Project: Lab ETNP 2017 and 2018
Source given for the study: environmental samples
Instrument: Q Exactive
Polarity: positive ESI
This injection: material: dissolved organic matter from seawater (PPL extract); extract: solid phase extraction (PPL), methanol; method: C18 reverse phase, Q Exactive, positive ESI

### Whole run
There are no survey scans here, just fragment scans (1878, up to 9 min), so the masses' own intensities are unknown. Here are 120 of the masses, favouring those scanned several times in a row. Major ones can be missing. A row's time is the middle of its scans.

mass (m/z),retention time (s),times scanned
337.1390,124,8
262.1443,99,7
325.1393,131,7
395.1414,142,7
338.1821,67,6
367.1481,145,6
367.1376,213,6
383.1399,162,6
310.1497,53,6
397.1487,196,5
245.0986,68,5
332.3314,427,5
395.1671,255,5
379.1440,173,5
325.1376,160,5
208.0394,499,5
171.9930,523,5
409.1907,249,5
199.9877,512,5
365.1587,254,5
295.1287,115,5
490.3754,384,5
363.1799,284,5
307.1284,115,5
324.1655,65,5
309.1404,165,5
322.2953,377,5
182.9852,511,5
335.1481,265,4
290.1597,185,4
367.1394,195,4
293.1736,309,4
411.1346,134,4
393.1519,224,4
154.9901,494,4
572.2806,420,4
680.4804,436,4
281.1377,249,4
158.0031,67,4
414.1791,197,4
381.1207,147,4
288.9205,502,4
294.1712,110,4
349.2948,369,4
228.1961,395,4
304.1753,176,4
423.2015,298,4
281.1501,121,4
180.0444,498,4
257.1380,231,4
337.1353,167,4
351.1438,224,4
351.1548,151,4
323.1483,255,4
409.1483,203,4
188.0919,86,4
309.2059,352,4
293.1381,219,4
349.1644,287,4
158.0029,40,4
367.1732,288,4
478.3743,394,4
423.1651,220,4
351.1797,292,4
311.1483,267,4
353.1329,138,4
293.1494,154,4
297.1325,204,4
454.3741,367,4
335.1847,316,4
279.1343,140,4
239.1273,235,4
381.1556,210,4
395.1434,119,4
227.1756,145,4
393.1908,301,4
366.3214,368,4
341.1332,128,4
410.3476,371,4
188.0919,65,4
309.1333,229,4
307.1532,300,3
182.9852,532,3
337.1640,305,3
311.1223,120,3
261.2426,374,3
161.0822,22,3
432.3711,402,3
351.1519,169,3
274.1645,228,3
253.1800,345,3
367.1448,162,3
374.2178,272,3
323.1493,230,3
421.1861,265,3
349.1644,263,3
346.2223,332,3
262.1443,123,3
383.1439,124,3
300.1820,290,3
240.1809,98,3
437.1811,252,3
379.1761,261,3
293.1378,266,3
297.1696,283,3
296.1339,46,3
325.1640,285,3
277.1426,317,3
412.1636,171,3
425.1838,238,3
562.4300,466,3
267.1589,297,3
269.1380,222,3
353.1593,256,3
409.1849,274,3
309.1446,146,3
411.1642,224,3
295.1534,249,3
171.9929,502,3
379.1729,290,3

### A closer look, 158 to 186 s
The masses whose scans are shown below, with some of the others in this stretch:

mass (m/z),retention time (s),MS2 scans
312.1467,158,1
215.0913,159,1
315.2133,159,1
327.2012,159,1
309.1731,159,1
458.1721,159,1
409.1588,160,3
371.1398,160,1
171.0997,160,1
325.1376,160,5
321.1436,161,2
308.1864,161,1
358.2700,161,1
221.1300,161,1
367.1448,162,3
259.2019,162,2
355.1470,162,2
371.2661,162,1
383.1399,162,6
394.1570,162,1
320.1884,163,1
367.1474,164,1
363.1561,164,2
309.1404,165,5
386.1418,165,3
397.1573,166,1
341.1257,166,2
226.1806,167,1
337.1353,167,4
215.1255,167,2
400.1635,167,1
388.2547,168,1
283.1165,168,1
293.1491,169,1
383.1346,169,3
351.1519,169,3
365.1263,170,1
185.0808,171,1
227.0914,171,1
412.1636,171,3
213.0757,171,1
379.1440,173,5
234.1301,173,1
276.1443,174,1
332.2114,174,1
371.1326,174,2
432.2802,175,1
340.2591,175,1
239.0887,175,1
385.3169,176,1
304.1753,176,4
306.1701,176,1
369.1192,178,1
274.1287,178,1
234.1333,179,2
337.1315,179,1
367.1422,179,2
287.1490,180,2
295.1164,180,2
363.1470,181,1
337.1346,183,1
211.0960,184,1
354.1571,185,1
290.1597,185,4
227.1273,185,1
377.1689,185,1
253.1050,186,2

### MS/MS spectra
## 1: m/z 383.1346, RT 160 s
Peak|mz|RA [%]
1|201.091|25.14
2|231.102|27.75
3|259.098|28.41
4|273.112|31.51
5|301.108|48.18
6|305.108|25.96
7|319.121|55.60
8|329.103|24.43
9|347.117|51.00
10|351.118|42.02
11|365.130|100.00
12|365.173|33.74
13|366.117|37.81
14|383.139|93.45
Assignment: Mass differences fit 3 H2O to 329.103. No formula scored well. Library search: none.

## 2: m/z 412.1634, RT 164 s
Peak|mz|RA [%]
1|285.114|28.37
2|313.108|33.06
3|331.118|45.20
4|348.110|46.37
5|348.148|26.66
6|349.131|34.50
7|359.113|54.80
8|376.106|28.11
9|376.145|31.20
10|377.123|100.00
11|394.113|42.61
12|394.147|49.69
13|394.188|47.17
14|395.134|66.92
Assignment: Mass differences fit CH2O2 + H2O to 348.148. No formula scored well. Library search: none.

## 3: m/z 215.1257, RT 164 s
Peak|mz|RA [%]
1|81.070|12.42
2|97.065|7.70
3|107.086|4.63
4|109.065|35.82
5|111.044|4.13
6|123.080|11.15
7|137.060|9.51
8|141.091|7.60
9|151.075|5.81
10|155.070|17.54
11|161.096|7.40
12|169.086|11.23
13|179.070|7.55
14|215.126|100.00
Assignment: C9H20NaO4+; most likely C9H20O4 as [M+Na]+. No structure assigned. This ion alone may not settle the call.
Fragment ions: 81.070 C6H9+ | 97.065 C6H9O+ | 107.086 C8H11+ | 109.065 C7H9O+ | 141.091 C8H13O2+ | 215.126 C9H20NaO4+ precursor

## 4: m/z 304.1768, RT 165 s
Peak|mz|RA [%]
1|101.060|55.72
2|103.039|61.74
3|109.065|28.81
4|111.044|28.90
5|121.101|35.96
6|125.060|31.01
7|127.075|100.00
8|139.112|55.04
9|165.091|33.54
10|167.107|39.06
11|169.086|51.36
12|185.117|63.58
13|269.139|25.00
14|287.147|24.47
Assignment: C14H26NO6+; most likely C14H22O6 as [M+NH4]+. No structure assigned.
Fragment ions: 101.060 C5H9O2+ | 103.039 C4H7O3+ | 109.065 C7H9O+ | 111.044 C6H7O2+ | 125.060 C7H9O2+ | 127.075 C7H11O2+ | 139.112 C9H15O+ | 165.091 C10H13O2+ | 167.107 C10H15O2+ | 169.086 C9H13O3+ | 185.117 C10H17O3+ | 269.139 C14H21O5+

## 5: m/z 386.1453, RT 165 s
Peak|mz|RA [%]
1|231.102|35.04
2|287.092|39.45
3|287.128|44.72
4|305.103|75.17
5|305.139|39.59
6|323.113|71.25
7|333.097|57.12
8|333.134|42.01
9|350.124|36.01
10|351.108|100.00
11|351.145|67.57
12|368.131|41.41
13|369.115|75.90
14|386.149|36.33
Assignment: The ion is C17H24NO9+.
Fragment ions: 231.102 C14H15O3+ | 287.092 C16H15O5+ | 305.103 C16H17O6+ | 323.113 C16H19O7+ | 333.097 C17H17O7+ | 350.124 C17H20NO7+ | 351.108 C17H19O8+ | 386.149 C17H24NO9+ precursor

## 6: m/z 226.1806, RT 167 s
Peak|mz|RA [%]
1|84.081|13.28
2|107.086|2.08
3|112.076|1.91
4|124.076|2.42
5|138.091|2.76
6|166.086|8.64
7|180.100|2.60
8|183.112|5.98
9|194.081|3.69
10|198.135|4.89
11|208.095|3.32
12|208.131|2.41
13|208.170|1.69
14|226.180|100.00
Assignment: Best ion formula, uncertain: C13H24NO2+. This spectrum alone may not be enough to confirm it.

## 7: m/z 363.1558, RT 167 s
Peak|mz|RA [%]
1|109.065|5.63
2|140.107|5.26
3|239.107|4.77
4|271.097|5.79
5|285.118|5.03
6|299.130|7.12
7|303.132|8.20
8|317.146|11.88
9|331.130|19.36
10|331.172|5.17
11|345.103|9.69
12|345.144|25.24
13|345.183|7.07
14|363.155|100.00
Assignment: Best ion formula, uncertain: C18H23N2O6+.
Fragment ions: 109.065 C7H9O+ | 140.107 C8H14NO+ | 239.107 C16H15O2+ | 271.097 C16H15O4+ | 331.130 C17H19N2O5+ | 345.144 C18H21N2O5+ | 363.155 C18H23N2O6+ precursor

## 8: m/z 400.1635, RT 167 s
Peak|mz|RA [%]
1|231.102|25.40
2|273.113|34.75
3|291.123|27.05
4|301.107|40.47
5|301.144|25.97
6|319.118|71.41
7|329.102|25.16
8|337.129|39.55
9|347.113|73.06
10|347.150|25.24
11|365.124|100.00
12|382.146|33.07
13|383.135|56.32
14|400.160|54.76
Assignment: No formula scored well. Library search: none.

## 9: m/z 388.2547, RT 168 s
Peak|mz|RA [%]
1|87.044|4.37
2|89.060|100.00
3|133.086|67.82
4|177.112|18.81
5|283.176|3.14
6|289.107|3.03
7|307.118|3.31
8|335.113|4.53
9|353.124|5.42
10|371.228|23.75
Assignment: Likely Octaethylene glycol, OCCOCCOCCOCCOCCOCCOCCOCCO (C16H34O9, [M+NH4]+). Class: Organooxygen compounds.
Chance of each structure for C16H34O9 [M+NH4]+: Octaethylene glycol, OCCOCCOCCOCCOCCOCCOCCOCCO: 0.89 | none of these: 0.11
Fragment ions: 87.044 C4H7O2+ | 89.060 C4H9O2+ (*CCOCCO) | 133.086 C6H13O3+ (*CCOCCOCCO) | 177.112 C8H17O4+ (*CCOCCOCCOCCO) | 371.228 C16H35O9+

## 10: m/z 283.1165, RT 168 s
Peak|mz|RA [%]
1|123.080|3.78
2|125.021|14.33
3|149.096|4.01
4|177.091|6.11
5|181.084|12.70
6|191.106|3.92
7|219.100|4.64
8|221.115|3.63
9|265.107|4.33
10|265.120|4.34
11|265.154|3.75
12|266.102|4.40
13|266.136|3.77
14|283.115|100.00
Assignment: Best ion formula, uncertain: C12H20NaO6+. A better scan would help confirm this.
Fragment ions: 125.021 C4H6NaO3+ | 149.096 C10H13O+ | 177.091 C11H13O2+ | 181.084 C8H14NaO3+ | 191.106 C12H15O2+ | 219.100 C11H16NaO3+ | 221.115 C11H18NaO3+ | 283.115 C12H20NaO6+ precursor

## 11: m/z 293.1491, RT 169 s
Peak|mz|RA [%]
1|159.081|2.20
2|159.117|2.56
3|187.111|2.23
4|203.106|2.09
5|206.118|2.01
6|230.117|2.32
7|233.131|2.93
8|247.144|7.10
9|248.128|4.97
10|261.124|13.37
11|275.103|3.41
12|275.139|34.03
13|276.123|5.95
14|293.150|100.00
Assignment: The ion is C15H21N2O4+.
Fragment ions: 159.081 C11H11O+ | 159.117 C12H15+ | 187.111 C13H15O+ | 203.106 C13H15O2+ | 206.118 C12H16NO2+ | 230.117 C14H16NO2+ | 247.144 C14H19N2O2+ | 248.128 C14H18NO3+ | 261.124 C14H17N2O3+ | 275.139 C15H19N2O3+ | 276.123 C15H18NO4+ | 293.150 C15H21N2O4+ precursor

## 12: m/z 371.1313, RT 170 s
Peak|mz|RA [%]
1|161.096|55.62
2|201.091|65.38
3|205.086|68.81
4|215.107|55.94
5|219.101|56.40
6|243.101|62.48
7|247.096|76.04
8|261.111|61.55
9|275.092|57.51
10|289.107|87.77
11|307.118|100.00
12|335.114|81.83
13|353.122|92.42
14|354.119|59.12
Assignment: Reads as calcium adduct ion (CaC17H28O4Cl+).

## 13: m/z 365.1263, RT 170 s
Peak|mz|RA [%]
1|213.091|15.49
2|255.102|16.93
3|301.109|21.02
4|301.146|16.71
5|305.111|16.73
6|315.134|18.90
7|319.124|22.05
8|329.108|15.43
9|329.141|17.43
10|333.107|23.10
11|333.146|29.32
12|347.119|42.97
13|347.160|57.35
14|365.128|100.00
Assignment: Mass differences fit CH2O2 + H2O to 301.109. No formula scored well. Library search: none.

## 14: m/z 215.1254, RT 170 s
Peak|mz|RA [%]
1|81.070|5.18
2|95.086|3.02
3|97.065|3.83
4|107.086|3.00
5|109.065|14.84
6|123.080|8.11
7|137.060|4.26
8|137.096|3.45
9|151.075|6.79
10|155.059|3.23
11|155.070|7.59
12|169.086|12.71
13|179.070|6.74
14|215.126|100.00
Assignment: C9H20NaO4+; most likely C9H20O4 as [M+Na]+. No structure assigned. This ion alone may not settle the call.
Fragment ions: 81.070 C6H9+ | 95.086 C7H11+ | 97.065 C6H9O+ | 107.086 C8H11+ | 109.065 C7H9O+ | 137.096 C9H13O+ | 215.126 C9H20NaO4+ precursor

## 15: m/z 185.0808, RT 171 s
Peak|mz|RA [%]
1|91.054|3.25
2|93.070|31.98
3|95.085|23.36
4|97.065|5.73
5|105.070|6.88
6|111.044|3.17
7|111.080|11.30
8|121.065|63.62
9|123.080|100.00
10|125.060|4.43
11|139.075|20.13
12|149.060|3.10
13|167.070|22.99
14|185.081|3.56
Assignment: C9H13O4+; most likely C9H12O4 as [M+H]+. No structure assigned.
Fragment ions: 93.070 C7H9+ | 95.085 C7H11+ | 97.065 C6H9O+ | 105.070 C8H9+ | 111.080 C7H11O+ | 121.065 C8H9O+ | 125.060 C7H9O2+ | 139.075 C8H11O2+ | 167.070 C9H11O3+ | 185.081 C9H13O4+ precursor

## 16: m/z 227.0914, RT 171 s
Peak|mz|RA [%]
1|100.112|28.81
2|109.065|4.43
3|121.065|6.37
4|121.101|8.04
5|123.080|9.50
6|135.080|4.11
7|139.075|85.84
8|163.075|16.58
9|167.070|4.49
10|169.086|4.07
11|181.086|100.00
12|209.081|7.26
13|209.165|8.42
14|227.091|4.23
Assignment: C11H15O5+; most likely C11H14O5 as [M+H]+. No structure assigned.
Fragment ions: 109.065 C7H9O+ | 121.065 C8H9O+ | 135.080 C9H11O+ | 139.075 C8H11O2+ | 163.075 C10H11O2+ | 167.070 C9H11O3+ | 169.086 C9H13O3+ | 181.086 C10H13O3+ | 209.081 C11H13O4+ | 227.091 C11H15O5+ precursor

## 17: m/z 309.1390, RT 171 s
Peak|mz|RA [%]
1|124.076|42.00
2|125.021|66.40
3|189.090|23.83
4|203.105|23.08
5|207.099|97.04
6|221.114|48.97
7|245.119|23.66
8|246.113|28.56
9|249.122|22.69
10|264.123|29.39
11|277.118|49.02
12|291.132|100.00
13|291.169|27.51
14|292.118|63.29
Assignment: Small ions: 124.076 C7H10NO+. No formula scored well. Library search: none.

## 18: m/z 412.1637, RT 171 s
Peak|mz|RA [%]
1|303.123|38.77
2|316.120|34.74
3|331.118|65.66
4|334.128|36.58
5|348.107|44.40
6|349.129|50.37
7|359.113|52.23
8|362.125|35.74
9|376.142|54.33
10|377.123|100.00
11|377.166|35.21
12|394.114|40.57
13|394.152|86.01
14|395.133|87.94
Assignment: Mass differences fit H2O to 394.152, 2 H2O to 376.142. No formula scored well. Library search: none.

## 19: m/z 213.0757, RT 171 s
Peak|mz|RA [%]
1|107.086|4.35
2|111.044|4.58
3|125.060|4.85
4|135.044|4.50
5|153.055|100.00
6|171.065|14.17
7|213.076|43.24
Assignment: C10H13O5+; most likely C10H12O5 as [M+H]+. No structure assigned.
Chance of each structure for C10H12O5 [M+H]+: Asperlin, CC(=O)OC1C=CC(=O)OC1C1OC1C: 0.36 | (5-oxo-4,10-dioxatricyclo[5.2.1.02,6]decan-8-yl) acetate, CC(=O)OC1CC2OC1C1C(=O)OCC21: 0.04 | CC(=O)OC1CC2OC(=O)CC2C1C=O: 0.03 | none of these: 0.57
Fragment ions: 107.086 C8H11+ | 111.044 C6H7O2+ | 125.060 C7H9O2+ | 135.044 C8H7O2+ | 153.055 C8H9O3+ | 171.065 C8H11O4+ | 213.076 C10H13O5+ precursor

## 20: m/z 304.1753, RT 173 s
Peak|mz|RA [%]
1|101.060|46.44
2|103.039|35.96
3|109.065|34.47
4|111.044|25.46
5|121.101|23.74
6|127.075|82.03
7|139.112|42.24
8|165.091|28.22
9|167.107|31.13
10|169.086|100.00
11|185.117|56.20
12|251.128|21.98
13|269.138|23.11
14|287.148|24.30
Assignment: C14H26NO6+; most likely C14H22O6 as [M+NH4]+. No structure assigned.
Fragment ions: 101.060 C5H9O2+ | 103.039 C4H7O3+ | 109.065 C7H9O+ | 111.044 C6H7O2+ | 127.075 C7H11O2+ | 139.112 C9H15O+ | 165.091 C10H13O2+ | 167.107 C10H15O2+ | 169.086 C9H13O3+ | 185.117 C10H17O3+ | 251.128 C14H19O4+ | 269.138 C14H21O5+ | 287.148 C14H23O6+

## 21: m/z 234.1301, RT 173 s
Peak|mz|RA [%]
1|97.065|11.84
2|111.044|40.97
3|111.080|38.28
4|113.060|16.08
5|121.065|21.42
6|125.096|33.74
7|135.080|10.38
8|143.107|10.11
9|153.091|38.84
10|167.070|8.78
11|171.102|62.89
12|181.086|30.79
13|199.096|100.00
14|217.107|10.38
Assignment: No formula scored well. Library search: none.

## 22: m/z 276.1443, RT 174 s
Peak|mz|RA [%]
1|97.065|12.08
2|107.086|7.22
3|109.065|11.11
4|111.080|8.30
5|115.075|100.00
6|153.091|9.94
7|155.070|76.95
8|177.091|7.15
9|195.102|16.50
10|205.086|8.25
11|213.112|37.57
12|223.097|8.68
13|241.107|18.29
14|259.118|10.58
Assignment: The ion is C12H22NO6+.
Fragment ions: 97.065 C6H9O+ | 107.086 C8H11+ | 109.065 C7H9O+ | 111.080 C7H11O+ | 115.075 C6H11O2+ | 153.091 C9H13O2+ | 155.070 C8H11O3+ | 177.091 C11H13O2+ | 195.102 C11H15O3+ | 205.086 C12H13O3+ | 213.112 C11H17O4+ | 223.097 C12H15O4+ | 241.107 C12H17O5+ | 259.118 C12H19O6+

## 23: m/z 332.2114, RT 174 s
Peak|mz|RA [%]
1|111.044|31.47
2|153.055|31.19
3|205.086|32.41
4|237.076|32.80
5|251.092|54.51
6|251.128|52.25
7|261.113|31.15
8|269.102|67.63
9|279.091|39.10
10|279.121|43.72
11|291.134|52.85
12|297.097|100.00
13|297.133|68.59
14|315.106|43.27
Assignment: Small ions: 111.044 C6H7O2+. No formula scored well. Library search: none.

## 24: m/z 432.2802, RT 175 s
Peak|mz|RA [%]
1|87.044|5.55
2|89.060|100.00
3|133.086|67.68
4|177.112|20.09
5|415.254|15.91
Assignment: Likely Nonaethylene glycol, OCCOCCOCCOCCOCCOCCOCCOCCOCCO (C18H38O10, [M+NH4]+). Class: Organooxygen compounds.
Chance of each structure for C18H38O10 [M+NH4]+: Nonaethylene glycol, OCCOCCOCCOCCOCCOCCOCCOCCOCCO: 0.88 | none of these: 0.12
Fragment ions: 87.044 C4H7O2+ | 89.060 C4H9O2+ (*CCOCCO) | 133.086 C6H13O3+ (*CCOCCOCCO) | 177.112 C8H17O4+ (*CCOCCOCCOCCO) | 415.254 C18H39O10+

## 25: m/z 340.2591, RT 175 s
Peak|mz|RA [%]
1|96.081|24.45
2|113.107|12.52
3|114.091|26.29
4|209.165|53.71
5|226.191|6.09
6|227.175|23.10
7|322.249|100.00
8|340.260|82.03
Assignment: The ion is C18H34N3O3+. Class: Lactams.
Fragment ions: 96.081 C6H10N+ | 113.107 C6H13N2+ | 114.091 C6H12NO+ | 209.165 C12H21N2O+ | 226.191 C12H24N3O+ | 227.175 C12H23N2O2+ | 322.249 C18H32N3O2+ | 340.260 C18H34N3O3+ precursor

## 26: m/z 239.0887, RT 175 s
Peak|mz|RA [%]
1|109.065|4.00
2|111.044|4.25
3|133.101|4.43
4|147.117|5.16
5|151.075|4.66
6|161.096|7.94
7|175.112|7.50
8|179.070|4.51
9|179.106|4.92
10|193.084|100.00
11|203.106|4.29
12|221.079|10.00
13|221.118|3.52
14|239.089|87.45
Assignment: C10H16NaO5+; most likely C10H16O5 as [M+Na]+. No structure assigned.
Fragment ions: 111.044 C6H7O2+ | 151.075 C9H11O2+ | 179.070 C10H11O3+ | 193.084 C9H14NaO3+ | 221.079 C10H14NaO4+ | 239.089 C10H16NaO5+ precursor

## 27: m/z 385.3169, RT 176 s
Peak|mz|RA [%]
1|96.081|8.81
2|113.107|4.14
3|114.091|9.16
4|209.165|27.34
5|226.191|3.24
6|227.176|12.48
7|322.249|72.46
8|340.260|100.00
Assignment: Mass differences fit C2H7N to 340.260. Ranked ion formulas (unconfirmed): C20H41N4O3+, score 0.74. Top candidate: [M+H]+ of C20H40N4O3. Under C20H41N4O3+: fragments: 340.260 C18H34N3O3+, 322.249 C18H32N3O2+, 227.176 C12H23N2O2+, 209.165 C12H21N2O+, 114.091 C6H12NO+, 113.107 C6H13N2+, 96.081 C6H10N+. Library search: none.

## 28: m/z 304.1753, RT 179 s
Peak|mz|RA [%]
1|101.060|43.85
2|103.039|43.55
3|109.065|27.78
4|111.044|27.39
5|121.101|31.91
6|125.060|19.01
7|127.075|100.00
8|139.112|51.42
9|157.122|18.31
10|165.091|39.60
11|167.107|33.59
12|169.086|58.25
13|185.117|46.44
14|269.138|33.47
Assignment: The ion is C14H26NO6+.
Fragment ions: 101.060 C5H9O2+ | 103.039 C4H7O3+ | 109.065 C7H9O+ | 111.044 C6H7O2+ | 125.060 C7H9O2+ | 127.075 C7H11O2+ | 139.112 C9H15O+ | 157.122 C9H17O2+ | 165.091 C10H13O2+ | 167.107 C10H15O2+ | 169.086 C9H13O3+ | 185.117 C10H17O3+ | 269.138 C14H21O5+

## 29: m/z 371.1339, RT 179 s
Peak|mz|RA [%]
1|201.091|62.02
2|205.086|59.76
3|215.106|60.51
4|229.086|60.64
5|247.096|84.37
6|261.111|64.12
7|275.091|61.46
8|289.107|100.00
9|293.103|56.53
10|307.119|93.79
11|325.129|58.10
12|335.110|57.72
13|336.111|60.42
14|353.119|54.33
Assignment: C17H23O9+; most likely C17H22O9 as [M+H]+. No structure assigned.
Fragment ions: 201.091 C13H13O2+ | 205.086 C12H13O3+ | 215.106 C14H15O2+ | 229.086 C14H13O3+ | 247.096 C14H15O4+ | 261.111 C15H17O4+ | 275.091 C15H15O5+ | 289.107 C16H17O5+ | 293.103 C15H17O6+ | 307.119 C16H19O6+ | 325.129 C16H21O7+

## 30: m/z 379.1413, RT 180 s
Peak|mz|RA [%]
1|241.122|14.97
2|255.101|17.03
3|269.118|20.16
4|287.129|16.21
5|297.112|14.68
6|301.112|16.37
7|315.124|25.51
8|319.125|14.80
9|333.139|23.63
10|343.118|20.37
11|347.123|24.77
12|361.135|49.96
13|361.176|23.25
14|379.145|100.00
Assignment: No formula scored well. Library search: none.

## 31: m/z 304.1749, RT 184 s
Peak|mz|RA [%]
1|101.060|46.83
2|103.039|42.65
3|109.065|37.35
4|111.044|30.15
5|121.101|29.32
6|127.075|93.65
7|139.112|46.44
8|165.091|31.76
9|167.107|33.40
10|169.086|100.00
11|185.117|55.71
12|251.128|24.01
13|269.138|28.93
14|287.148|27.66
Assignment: C14H26NO6+; most likely C14H22O6 as [M+NH4]+. No structure assigned.
Fragment ions: 101.060 C5H9O2+ | 103.039 C4H7O3+ | 109.065 C7H9O+ | 111.044 C6H7O2+ | 127.075 C7H11O2+ | 139.112 C9H15O+ | 165.091 C10H13O2+ | 167.107 C10H15O2+ | 169.086 C9H13O3+ | 185.117 C10H17O3+ | 251.128 C14H19O4+ | 269.138 C14H21O5+ | 287.148 C14H23O6+

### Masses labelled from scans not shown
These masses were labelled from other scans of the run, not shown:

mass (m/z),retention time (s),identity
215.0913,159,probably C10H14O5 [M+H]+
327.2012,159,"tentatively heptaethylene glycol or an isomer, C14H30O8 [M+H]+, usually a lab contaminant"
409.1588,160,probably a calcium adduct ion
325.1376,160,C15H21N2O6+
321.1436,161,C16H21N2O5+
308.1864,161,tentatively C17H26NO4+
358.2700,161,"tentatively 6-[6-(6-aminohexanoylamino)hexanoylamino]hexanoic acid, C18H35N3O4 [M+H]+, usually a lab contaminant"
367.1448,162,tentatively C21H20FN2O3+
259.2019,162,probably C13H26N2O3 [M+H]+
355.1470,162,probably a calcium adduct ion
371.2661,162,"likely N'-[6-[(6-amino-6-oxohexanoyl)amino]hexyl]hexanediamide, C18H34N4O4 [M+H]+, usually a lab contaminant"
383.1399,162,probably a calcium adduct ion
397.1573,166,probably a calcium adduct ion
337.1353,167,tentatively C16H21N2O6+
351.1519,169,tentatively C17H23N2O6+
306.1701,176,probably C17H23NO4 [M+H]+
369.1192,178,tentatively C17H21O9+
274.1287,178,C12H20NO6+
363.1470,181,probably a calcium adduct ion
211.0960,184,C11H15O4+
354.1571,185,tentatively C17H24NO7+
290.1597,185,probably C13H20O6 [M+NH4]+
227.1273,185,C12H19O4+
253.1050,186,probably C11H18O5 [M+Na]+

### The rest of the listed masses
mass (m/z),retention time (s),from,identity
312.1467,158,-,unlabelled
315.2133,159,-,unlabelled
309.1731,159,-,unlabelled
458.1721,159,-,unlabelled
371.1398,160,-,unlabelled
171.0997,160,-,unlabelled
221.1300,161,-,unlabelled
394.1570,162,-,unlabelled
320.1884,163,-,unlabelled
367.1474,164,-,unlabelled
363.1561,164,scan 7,tentatively C18H23N2O6+
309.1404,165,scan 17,unlabelled
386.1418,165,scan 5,C17H24NO9+
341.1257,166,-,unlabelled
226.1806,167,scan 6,tentatively C13H24NO2+
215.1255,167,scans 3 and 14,probably C9H20O4 [M+Na]+
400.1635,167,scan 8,unlabelled
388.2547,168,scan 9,"likely Octaethylene glycol, C16H34O9 [M+NH4]+, usually a lab contaminant"
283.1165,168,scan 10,tentatively C12H20NaO6+
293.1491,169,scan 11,C15H21N2O4+
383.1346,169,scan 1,unlabelled
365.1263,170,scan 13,unlabelled
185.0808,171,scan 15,probably C9H12O4 [M+H]+
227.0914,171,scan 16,probably C11H14O5 [M+H]+
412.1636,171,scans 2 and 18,unlabelled
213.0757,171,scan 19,probably C10H12O5 [M+H]+
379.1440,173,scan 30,unlabelled
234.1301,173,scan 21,unlabelled
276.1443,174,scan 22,C12H22NO6+
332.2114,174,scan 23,unlabelled
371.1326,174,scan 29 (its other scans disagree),probably C17H22O9 [M+H]+
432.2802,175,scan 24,"likely Nonaethylene glycol, C18H38O10 [M+NH4]+, usually a lab contaminant"
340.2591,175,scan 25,C18H34N3O3+
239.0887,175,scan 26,probably C10H16O5 [M+Na]+
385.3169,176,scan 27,unlabelled
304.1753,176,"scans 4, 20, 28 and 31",probably C14H22O6 [M+NH4]+
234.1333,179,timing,probably [M+NH4]+ of the molecule that gives 239.0887 (C10H16O5)
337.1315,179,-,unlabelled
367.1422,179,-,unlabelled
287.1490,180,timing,probably [M+H]+ of the molecule that gives 304.1753 (C14H22O6)
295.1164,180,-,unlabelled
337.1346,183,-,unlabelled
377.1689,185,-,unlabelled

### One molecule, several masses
- At 175 s, 2 masses probably come from one molecule, C10H16O5: 239.0887 [M+Na]+ and 234.1333 [M+NH4]+.
- At 176 s, 2 masses probably come from one molecule, C14H22O6: 304.1753 [M+NH4]+ and 287.1490 [M+H]+.